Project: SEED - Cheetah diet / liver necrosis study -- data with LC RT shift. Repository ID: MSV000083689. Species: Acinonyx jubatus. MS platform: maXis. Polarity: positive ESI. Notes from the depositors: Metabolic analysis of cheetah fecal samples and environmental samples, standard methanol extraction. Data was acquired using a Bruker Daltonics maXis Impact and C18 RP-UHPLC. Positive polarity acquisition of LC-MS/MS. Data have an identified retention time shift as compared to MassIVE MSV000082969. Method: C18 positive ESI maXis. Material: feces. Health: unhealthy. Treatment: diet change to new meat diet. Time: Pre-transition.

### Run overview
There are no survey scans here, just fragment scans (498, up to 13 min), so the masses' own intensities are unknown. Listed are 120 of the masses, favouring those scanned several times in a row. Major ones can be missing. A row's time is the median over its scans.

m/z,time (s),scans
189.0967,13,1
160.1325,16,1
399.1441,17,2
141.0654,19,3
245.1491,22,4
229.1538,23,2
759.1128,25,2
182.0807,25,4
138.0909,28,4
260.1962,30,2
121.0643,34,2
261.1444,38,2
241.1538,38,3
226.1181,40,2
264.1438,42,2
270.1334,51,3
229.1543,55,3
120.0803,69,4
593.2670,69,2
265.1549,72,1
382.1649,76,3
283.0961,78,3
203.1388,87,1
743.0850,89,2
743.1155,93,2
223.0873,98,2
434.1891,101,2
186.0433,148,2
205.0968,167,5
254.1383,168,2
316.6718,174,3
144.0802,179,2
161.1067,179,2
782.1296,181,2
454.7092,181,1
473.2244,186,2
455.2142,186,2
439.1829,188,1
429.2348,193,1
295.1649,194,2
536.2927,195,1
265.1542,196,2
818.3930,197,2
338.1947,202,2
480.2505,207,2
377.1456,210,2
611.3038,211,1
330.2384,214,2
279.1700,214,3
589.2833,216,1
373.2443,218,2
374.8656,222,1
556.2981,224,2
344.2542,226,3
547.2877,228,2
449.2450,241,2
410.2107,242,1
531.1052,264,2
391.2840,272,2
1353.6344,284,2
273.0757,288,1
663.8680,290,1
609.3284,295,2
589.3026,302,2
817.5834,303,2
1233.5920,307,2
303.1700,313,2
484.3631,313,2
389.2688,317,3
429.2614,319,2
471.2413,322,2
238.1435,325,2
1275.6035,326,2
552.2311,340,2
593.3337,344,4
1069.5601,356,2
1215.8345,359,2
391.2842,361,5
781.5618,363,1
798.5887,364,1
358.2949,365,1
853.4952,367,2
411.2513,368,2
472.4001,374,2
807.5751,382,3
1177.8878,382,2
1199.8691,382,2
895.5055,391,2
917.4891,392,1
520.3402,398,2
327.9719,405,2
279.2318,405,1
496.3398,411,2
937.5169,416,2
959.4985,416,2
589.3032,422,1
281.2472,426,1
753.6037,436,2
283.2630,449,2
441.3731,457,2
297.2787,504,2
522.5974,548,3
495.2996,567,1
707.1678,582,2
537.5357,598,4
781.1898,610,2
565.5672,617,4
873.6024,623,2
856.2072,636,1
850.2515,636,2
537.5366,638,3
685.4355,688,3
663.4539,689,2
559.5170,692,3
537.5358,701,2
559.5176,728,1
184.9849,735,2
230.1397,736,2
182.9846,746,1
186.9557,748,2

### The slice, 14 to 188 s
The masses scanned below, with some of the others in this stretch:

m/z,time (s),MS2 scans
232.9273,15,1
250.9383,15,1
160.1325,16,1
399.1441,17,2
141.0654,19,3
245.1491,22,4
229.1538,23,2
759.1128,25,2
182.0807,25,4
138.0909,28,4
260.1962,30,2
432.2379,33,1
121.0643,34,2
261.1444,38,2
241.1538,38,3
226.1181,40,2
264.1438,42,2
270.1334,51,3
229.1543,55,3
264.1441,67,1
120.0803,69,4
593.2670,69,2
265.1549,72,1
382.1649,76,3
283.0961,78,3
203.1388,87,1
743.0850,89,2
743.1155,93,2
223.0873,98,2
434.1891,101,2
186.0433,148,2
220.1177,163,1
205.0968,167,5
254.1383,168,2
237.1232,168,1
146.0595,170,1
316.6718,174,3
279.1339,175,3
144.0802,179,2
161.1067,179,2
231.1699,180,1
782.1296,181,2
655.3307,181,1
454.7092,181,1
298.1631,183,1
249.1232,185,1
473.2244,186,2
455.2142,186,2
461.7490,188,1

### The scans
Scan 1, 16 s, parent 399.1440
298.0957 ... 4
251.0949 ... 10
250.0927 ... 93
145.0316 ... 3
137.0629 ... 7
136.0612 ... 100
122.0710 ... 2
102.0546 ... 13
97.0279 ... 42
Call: Putatively S-adenosyl-L-methionine (C15H22N6O5S, [M+H]+): C[S+](CCC(N)C(=O)[O-])CC1OC(n2cnc3c(N)ncnc32)C(O)C1O. (Nucleosides, nucleotides, and analogues / 5-deoxyribonucleosides).
Assigned peaks: m/z 97.0279 C5H5O2+; m/z 102.0546 C4H8NO2+; m/z 136.0612 C5H6N5+ protonated adenine; m/z 250.0927 C10H12N5O3+; m/z 298.0957 C11H16N5O3S+

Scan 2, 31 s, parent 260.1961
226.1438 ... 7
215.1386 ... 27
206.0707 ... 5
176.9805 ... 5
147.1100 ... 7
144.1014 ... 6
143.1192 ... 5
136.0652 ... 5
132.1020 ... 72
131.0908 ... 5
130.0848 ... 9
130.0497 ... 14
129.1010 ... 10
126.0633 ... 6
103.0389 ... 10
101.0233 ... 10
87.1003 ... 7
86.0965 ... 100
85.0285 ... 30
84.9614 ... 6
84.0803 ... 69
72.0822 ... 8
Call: The ion is C12H26N3O3+. Class: Carboxylic acids and derivatives.
Assigned peaks: m/z 84.0803 C5H10N+; m/z 85.0285 C4H5O2+; m/z 86.0965 C5H12N+; m/z 101.0233 C4H5O3+; m/z 103.0389 C4H7O3+; m/z 129.1010 C6H13N2O+; m/z 130.0497 C5H8NO3+; m/z 132.1020 C6H14NO2+; m/z 144.1014 C7H14NO2+; m/z 215.1386 C10H19N2O3+

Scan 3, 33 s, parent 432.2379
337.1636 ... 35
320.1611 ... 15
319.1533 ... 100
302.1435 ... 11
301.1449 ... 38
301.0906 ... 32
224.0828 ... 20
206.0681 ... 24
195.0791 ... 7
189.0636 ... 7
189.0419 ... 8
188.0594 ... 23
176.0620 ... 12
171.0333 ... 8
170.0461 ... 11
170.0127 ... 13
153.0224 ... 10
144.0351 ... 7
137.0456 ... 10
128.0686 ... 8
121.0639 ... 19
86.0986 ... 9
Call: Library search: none. No confident formula.

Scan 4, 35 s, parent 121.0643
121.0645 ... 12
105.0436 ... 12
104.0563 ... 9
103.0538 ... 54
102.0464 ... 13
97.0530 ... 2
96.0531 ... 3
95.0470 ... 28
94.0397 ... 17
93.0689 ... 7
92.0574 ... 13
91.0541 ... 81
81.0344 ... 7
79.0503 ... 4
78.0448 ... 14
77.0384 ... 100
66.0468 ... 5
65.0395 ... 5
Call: The ion is C8H9O+.
Assigned peaks: m/z 77.0384 C6H5+; m/z 91.0541 C7H7+; m/z 93.0689 C7H9+; m/z 102.0464 C8H6+•; m/z 103.0538 C8H7+; m/z 121.0645 C8H9O+ precursor

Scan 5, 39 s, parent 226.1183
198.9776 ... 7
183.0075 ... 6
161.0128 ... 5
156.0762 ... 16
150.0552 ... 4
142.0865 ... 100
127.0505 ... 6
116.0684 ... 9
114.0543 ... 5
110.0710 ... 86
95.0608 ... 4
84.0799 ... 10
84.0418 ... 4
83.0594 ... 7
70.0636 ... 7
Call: Tentative composition C10H16N3O3+.
Assigned peaks: m/z 83.0594 C4H7N2+; m/z 84.0799 C5H10N+; m/z 95.0608 C5H7N2+; m/z 110.0710 C5H8N3+; m/z 114.0543 C5H8NO2+; m/z 127.0505 C5H7N2O2+; m/z 142.0865 C7H12NO2+; m/z 150.0552 C8H8NO2+; m/z 156.0762 C6H10N3O2+
Possible structures for C10H15N3O3 [M+H]+ (probability): 46% His-C4:0, CCCC(=O)NC(Cc1ncc[nH]1)C(=O)O; 54% something else

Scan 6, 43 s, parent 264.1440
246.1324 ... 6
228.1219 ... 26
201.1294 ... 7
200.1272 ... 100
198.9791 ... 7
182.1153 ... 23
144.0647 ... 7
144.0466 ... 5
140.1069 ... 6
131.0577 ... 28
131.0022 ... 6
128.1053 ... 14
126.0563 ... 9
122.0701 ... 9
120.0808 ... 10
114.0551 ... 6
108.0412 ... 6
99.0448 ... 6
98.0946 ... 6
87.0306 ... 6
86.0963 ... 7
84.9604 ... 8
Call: C11H22NO6+; most likely C11H21NO6 as [M+H]+. No structure assigned. Class: Carboxylic acids and derivatives.
Assigned peaks: m/z 86.0963 C5H12N+; m/z 99.0448 C5H7O2+; m/z 114.0551 C5H8NO2+; m/z 120.0808 C8H10N+; m/z 140.1069 C8H14NO+; m/z 144.0647 C6H10NO3+; m/z 200.1272 C10H18NO3+; m/z 228.1219 C11H18NO4+; m/z 246.1324 C11H20NO5+
Possible structures for C11H21NO6 [M+H]+ (probability): 19% CC(C)CC(NCC(=O)C(O)C(O)CO)C(=O)O; 16% CC(C)CC(NCC1(O)OCC(O)C1O)C(=O)O (in silico); 65% something else

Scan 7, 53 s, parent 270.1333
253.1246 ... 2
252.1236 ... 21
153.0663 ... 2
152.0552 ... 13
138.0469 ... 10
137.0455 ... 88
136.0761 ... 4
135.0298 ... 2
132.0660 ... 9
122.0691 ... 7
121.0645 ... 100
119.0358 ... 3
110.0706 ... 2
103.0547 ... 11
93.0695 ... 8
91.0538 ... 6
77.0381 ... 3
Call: C13H20NO5+; most likely C13H19NO5 as [M+H]+. No structure assigned. Class: Phenols.
Assigned peaks: m/z 91.0538 C7H7+; m/z 93.0695 C7H9+; m/z 103.0547 C8H7+; m/z 121.0645 C8H9O+; m/z 132.0660 C5H10NO3+; m/z 152.0552 C4H10NO5+; m/z 252.1236 C13H18NO4+

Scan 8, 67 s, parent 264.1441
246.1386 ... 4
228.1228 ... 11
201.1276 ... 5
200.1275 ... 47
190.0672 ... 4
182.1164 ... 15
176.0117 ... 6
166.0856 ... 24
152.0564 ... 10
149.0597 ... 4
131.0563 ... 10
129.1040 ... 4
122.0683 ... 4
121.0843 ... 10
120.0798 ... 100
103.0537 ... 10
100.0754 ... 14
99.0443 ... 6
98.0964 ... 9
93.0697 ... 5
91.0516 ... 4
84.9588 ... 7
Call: C11H22NO6+; most likely C11H21NO6 as [M+H]+. No structure assigned. Class: Carboxylic acids and derivatives. This scan alone may not settle the call.
Assigned peaks: m/z 93.0697 C7H9+; m/z 98.0964 C6H12N+; m/z 99.0443 C5H7O2+; m/z 100.0754 C5H10NO+; m/z 103.0537 C8H7+; m/z 120.0798 C8H10N+; m/z 149.0597 C9H9O2+; m/z 166.0856 C9H12NO2+; m/z 182.1164 C10H16NO2+; m/z 200.1275 C10H18NO3+; m/z 228.1228 C11H18NO4+
Possible structures for C11H21NO6 [M+H]+ (probability): 17% CC(C)CC(NCC(=O)C(O)C(O)CO)C(=O)O; 15% CC(C)CC(NCC1(O)OCC(O)C1O)C(=O)O (in silico); 68% something else

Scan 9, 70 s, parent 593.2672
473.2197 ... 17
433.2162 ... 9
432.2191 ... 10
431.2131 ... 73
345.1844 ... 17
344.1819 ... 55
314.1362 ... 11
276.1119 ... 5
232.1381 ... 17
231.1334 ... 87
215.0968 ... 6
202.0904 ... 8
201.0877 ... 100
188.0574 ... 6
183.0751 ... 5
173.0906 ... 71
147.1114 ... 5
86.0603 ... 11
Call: C24H41N4O13+; most likely C24H40N4O13 as [M+H]+. No structure assigned. Class: Carboxylic acids and derivatives.
Assigned peaks: m/z 86.0603 C4H8NO+; m/z 173.0906 C7H13N2O3+; m/z 183.0751 C8H11N2O3+; m/z 201.0877 C8H13N2O4+; m/z 231.1334 C10H19N2O4+; m/z 276.1119 C17H14N3O+; m/z 344.1819 C15H26N3O6+; m/z 431.2131 C18H31N4O8+; m/z 473.2197 C19H37O13+
Possible structures for C24H40N4O13 [M+H]+ (probability): 14% CC(C)C(NC(=O)C1CC(O)CN1C(=O)C1CC(O)CN1C(=O)C(N)COC1OC(CO)C(O)C(O)C1O)C(=O)O (in silico); 86% something else

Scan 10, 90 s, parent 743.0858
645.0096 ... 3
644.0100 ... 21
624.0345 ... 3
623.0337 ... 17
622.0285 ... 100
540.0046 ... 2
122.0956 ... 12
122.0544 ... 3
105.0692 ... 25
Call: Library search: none. No confident formula. Fragments with one fitting formula: 122.0956 C8H12N+, 105.0692 C8H9+.

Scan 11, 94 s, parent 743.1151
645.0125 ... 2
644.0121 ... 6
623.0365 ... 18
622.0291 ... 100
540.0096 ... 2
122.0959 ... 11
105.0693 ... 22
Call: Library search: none. No confident formula. Fragments with one fitting formula: 122.0959 C8H12N+, 105.0693 C8H9+.

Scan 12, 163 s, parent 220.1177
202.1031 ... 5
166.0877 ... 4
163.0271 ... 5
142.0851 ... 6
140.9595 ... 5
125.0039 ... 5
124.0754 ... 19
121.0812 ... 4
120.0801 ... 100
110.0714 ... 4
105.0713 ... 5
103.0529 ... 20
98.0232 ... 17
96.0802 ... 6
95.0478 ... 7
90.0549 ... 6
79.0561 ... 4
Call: Tentatively pantothenic acid, CC(C)(CO)C(O)C(=O)NCCC(=O)O or a related isomer (C9H17NO5, [M+H]+). This scan alone may not settle the call.
Assigned peaks: m/z 90.0549 C3H8NO2+; m/z 96.0802 C6H10N+; m/z 98.0232 C4H4NO2+; m/z 120.0801 C8H10N+; m/z 124.0754 C7H10NO+; m/z 142.0851 C7H12NO2+
Possible structures for C9H17NO5 [M+H]+ (probability): 35% pantothenic acid, CC(C)(CO)C(O)C(=O)NCCC(=O)O; 65% something else

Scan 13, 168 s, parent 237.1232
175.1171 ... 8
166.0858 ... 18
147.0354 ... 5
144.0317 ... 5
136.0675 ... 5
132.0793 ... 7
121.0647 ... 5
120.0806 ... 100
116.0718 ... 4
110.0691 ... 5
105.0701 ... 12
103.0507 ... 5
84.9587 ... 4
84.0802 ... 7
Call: C12H17N2O3+; most likely C12H16N2O3 as [M+H]+. No structure assigned. Class: Carboxylic acids and derivatives.
Assigned peaks: m/z 84.0802 C5H10N+; m/z 103.0507 C3H7N2O2+; m/z 105.0701 C8H9+; m/z 120.0806 C8H10N+; m/z 121.0647 C8H9O+; m/z 166.0858 C9H12NO2+
Possible structures for C12H16N2O3 [M+H]+ (probability): 14% 2-(ethylcarbamoylamino)-3-phenylpropanoic acid, CCNC(=O)NC(Cc1ccccc1)C(=O)O; 11% Ala-phe, CC(N)C(=O)NC(Cc1ccccc1)C(=O)O; 5% beta-Ala-Phe, NCCC(=O)NC(Cc1ccccc1)C(=O)O; 70% something else

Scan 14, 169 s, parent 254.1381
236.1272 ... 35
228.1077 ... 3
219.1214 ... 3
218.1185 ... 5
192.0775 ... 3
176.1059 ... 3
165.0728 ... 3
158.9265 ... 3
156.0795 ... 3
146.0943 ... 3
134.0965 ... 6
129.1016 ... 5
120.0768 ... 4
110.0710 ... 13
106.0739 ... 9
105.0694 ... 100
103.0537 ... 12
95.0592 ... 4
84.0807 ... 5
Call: C13H20NO4+; most likely C13H19NO4 as [M+H]+. No structure assigned. Class: Benzene and substituted derivatives.
Assigned peaks: m/z 84.0807 C5H10N+; m/z 103.0537 C8H7+; m/z 105.0694 C8H9+; m/z 134.0965 C9H12N+; m/z 236.1272 C13H18NO3+

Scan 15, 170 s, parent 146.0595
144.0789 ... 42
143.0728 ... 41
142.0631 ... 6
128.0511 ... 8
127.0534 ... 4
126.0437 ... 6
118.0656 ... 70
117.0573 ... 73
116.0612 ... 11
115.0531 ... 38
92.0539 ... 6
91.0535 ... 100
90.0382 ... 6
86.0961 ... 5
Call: The ion is C9H8NO+. Class: Indoles and derivatives. Possibly formed in the source.
Assigned peaks: m/z 91.0535 C7H7+; m/z 117.0573 C8H7N+•; m/z 118.0656 C8H8N+

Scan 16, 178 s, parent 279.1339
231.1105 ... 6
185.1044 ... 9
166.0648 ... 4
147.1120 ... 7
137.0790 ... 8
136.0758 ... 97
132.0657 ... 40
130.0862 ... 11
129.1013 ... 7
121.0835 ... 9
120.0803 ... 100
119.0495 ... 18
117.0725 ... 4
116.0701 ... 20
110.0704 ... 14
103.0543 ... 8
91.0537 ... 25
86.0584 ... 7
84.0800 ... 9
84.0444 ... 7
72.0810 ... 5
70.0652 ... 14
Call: Tentatively tyrosyl-proline, NC(Cc1ccc(O)cc1)C(=O)N1CCCC1C(=O)O or a related isomer (C14H18N2O4, [M+H]+). Class: Carboxylic acids and derivatives.
Assigned peaks: m/z 70.0652 C4H8N+; m/z 72.0810 C4H10N+; m/z 84.0444 C4H6NO+; m/z 84.0800 C5H10N+; m/z 91.0537 C7H7+; m/z 103.0543 C8H7+; m/z 116.0701 C5H10NO2+; m/z 119.0495 C8H7O+; m/z 120.0803 C8H10N+; m/z 129.1013 C6H13N2O+; m/z 130.0862 C6H12NO2+; m/z 132.0657 C5H10NO3+; m/z 136.0758 C8H10NO+; m/z 147.1120 C6H15N2O2+

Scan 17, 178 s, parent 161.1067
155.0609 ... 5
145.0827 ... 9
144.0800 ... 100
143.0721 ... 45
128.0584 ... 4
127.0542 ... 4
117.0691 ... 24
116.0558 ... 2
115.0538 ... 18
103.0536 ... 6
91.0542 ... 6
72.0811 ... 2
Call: [M+H]+ of C10H12N2, probably Tryptamine, NCCc1c[nH]c2ccccc12. Class: Indoles and derivatives.
Assigned peaks: m/z 91.0542 C7H7+; m/z 103.0536 C8H7+; m/z 115.0538 C9H7+; m/z 117.0691 C9H9+; m/z 143.0721 C10H9N+•; m/z 144.0800 C10H10N+
Possible structures for C10H12N2 [M+H]+ (probability): 83% Tryptamine, NCCc1c[nH]c2ccccc12; 17% something else

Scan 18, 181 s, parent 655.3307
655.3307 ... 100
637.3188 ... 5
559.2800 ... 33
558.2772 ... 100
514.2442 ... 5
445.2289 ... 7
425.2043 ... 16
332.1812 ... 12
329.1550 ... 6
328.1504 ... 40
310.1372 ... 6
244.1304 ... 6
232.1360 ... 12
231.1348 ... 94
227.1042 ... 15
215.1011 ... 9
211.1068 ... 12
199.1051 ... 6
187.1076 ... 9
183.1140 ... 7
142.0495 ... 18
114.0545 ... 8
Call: C29H47N6O11+; most likely C29H46N6O11 as [M+H]+. No structure assigned. Class: Carboxylic acids and derivatives.
Assigned peaks: m/z 114.0545 C5H8NO2+; m/z 142.0495 C6H8NO3+; m/z 187.1076 C8H15N2O3+; m/z 211.1068 C10H15N2O3+; m/z 227.1042 C11H11N6+; m/z 231.1348 C11H15N6+; m/z 328.1504 C14H22N3O6+; m/z 332.1812 C14H26N3O6+; m/z 445.2289 C19H33N4O8+; m/z 558.2772 C24H40N5O10+; m/z 637.3188 C29H45N6O10+; m/z 655.3307 C29H47N6O11+ precursor
Possible structures for C29H46N6O11 [M+H]+ (probability): 16% CC(C)C(NC(=O)C1CC(O)CN1C(=O)C(NC(=O)C1CC(O)CN1C(=O)C1CC(O)CN1C(=O)C1CCCN1)C(C)O)C(=O)O (in silico); 84% something else

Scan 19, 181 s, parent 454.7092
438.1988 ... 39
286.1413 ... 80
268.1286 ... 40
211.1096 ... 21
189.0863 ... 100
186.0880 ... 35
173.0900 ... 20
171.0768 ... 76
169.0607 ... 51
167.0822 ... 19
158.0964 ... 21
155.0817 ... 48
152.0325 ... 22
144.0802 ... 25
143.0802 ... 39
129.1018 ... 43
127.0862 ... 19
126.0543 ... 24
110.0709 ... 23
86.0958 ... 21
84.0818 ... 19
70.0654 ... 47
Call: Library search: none. No confident formula. Fragments with one fitting formula: 158.0964 C11H12N+, 144.0802 C10H10N+, 143.0802 C6H11N2O2+, 86.0958 C5H12N+, 70.0654 C4H8N+.

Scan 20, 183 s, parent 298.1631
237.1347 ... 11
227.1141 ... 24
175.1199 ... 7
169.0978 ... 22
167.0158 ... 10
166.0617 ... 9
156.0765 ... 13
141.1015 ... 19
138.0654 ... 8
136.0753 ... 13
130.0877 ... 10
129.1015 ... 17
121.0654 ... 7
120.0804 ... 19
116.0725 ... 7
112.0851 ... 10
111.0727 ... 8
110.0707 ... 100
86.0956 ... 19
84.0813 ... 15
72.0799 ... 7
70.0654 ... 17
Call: Tentative composition C15H24NO5+. Another ion of the same compound would help confirm this. Much of the strong signal is not assigned to this ion.

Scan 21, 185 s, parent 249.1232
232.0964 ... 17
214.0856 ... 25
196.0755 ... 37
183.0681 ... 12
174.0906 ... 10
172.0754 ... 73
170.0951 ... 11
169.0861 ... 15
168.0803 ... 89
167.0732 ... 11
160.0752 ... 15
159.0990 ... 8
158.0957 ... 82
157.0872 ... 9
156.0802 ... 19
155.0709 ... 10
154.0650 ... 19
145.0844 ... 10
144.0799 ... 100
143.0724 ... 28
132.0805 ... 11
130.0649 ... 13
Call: C13H17N2O3+; most likely C13H16N2O3 as [M+H]+. No structure assigned.
Assigned peaks: m/z 130.0649 C9H8N+; m/z 132.0805 C9H10N+; m/z 143.0724 C10H9N+•; m/z 144.0799 C10H10N+; m/z 154.0650 C11H8N+; m/z 156.0802 C11H10N+; m/z 158.0957 C11H12N+; m/z 160.0752 C10H10NO+; m/z 167.0732 C12H9N+•; m/z 168.0803 C12H10N+; m/z 170.0951 C12H12N+; m/z 172.0754 C11H10NO+; m/z 174.0906 C11H12NO+; m/z 183.0681 C12H9NO+•; m/z 196.0755 C13H10NO+; m/z 214.0856 C13H12NO2+; m/z 232.0964 C13H14NO3+
Possible structures for C13H16N2O3 [M+H]+ (probability): 26% 2-amino-3-[2-(2-hydroxyethyl)-1H-indol-3-yl]propanoic acid, NC(Cc1c(CCO)[nH]c2ccccc12)C(=O)O; 6% NC(CC12COCC1Nc1ccccc12)C(=O)O; 4% NC(CC12CCOC1Nc1ccccc12)C(=O)O; 4% NC(CC12OCCC1Nc1ccccc12)C(=O)O; 60% something else

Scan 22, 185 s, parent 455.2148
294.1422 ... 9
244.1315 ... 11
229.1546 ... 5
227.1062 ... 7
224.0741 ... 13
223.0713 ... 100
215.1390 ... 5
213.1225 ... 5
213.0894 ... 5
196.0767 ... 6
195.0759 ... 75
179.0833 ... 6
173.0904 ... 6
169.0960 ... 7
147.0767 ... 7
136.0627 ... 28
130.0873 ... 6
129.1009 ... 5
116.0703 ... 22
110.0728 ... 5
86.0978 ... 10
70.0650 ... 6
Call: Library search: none. No confident formula. Fragments with one fitting formula: 116.0703 C5H10NO2+, 70.0650 C4H8N+.

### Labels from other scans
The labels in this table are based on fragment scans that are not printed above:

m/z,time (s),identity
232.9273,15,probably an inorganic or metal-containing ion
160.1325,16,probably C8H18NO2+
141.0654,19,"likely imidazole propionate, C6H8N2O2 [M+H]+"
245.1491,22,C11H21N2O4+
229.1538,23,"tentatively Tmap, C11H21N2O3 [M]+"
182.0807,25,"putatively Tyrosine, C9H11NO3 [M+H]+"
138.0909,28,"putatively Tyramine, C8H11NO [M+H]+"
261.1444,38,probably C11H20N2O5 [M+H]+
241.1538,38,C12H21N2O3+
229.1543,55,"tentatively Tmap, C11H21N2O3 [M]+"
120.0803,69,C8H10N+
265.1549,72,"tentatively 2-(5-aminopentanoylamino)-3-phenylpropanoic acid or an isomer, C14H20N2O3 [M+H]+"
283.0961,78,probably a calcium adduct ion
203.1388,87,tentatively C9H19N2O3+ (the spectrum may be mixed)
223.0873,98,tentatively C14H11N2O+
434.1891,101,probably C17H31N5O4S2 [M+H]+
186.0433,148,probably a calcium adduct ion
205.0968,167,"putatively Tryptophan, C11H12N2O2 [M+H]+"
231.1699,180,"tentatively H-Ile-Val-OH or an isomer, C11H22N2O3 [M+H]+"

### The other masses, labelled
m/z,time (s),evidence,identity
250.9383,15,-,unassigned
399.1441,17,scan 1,"putatively S-adenosyl-L-methionine, C15H22N6O5S [M+H]+"
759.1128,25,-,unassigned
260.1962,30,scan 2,C12H26N3O3+
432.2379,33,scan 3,unassigned
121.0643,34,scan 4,C8H9O+
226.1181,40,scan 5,tentatively C10H16N3O3+
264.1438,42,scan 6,probably C11H21NO6 [M+H]+
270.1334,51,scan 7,probably C13H19NO5 [M+H]+
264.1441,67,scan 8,probably C11H21NO6 [M+H]+
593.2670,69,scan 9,probably C24H40N4O13 [M+H]+
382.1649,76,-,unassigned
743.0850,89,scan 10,unassigned
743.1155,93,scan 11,unassigned
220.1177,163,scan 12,"tentatively pantothenic acid or an isomer, C9H17NO5 [M+H]+"
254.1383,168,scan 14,probably C13H19NO4 [M+H]+
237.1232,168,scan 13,probably C12H16N2O3 [M+H]+
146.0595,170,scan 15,C9H8NO+
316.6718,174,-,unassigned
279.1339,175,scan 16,"tentatively tyrosyl-proline or an isomer, C14H18N2O4 [M+H]+"
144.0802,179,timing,probably [M+H-NH3]+ of the molecule that gives 161.1067 (likely Tryptamine)
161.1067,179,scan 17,"likely Tryptamine, C10H12N2 [M+H]+"
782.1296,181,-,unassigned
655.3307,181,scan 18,probably C29H46N6O11 [M+H]+
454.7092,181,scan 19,unassigned
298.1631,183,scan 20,tentatively C15H24NO5+ (the spectrum may be mixed)
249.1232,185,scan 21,probably C13H16N2O3 [M+H]+
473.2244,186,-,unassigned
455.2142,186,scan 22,unassigned
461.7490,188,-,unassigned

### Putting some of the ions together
- At 179 s, 2 masses probably come from one molecule, likely Tryptamine (C10H12N2): 161.1067 [M+H]+ and 144.0802 [M+H-NH3]+.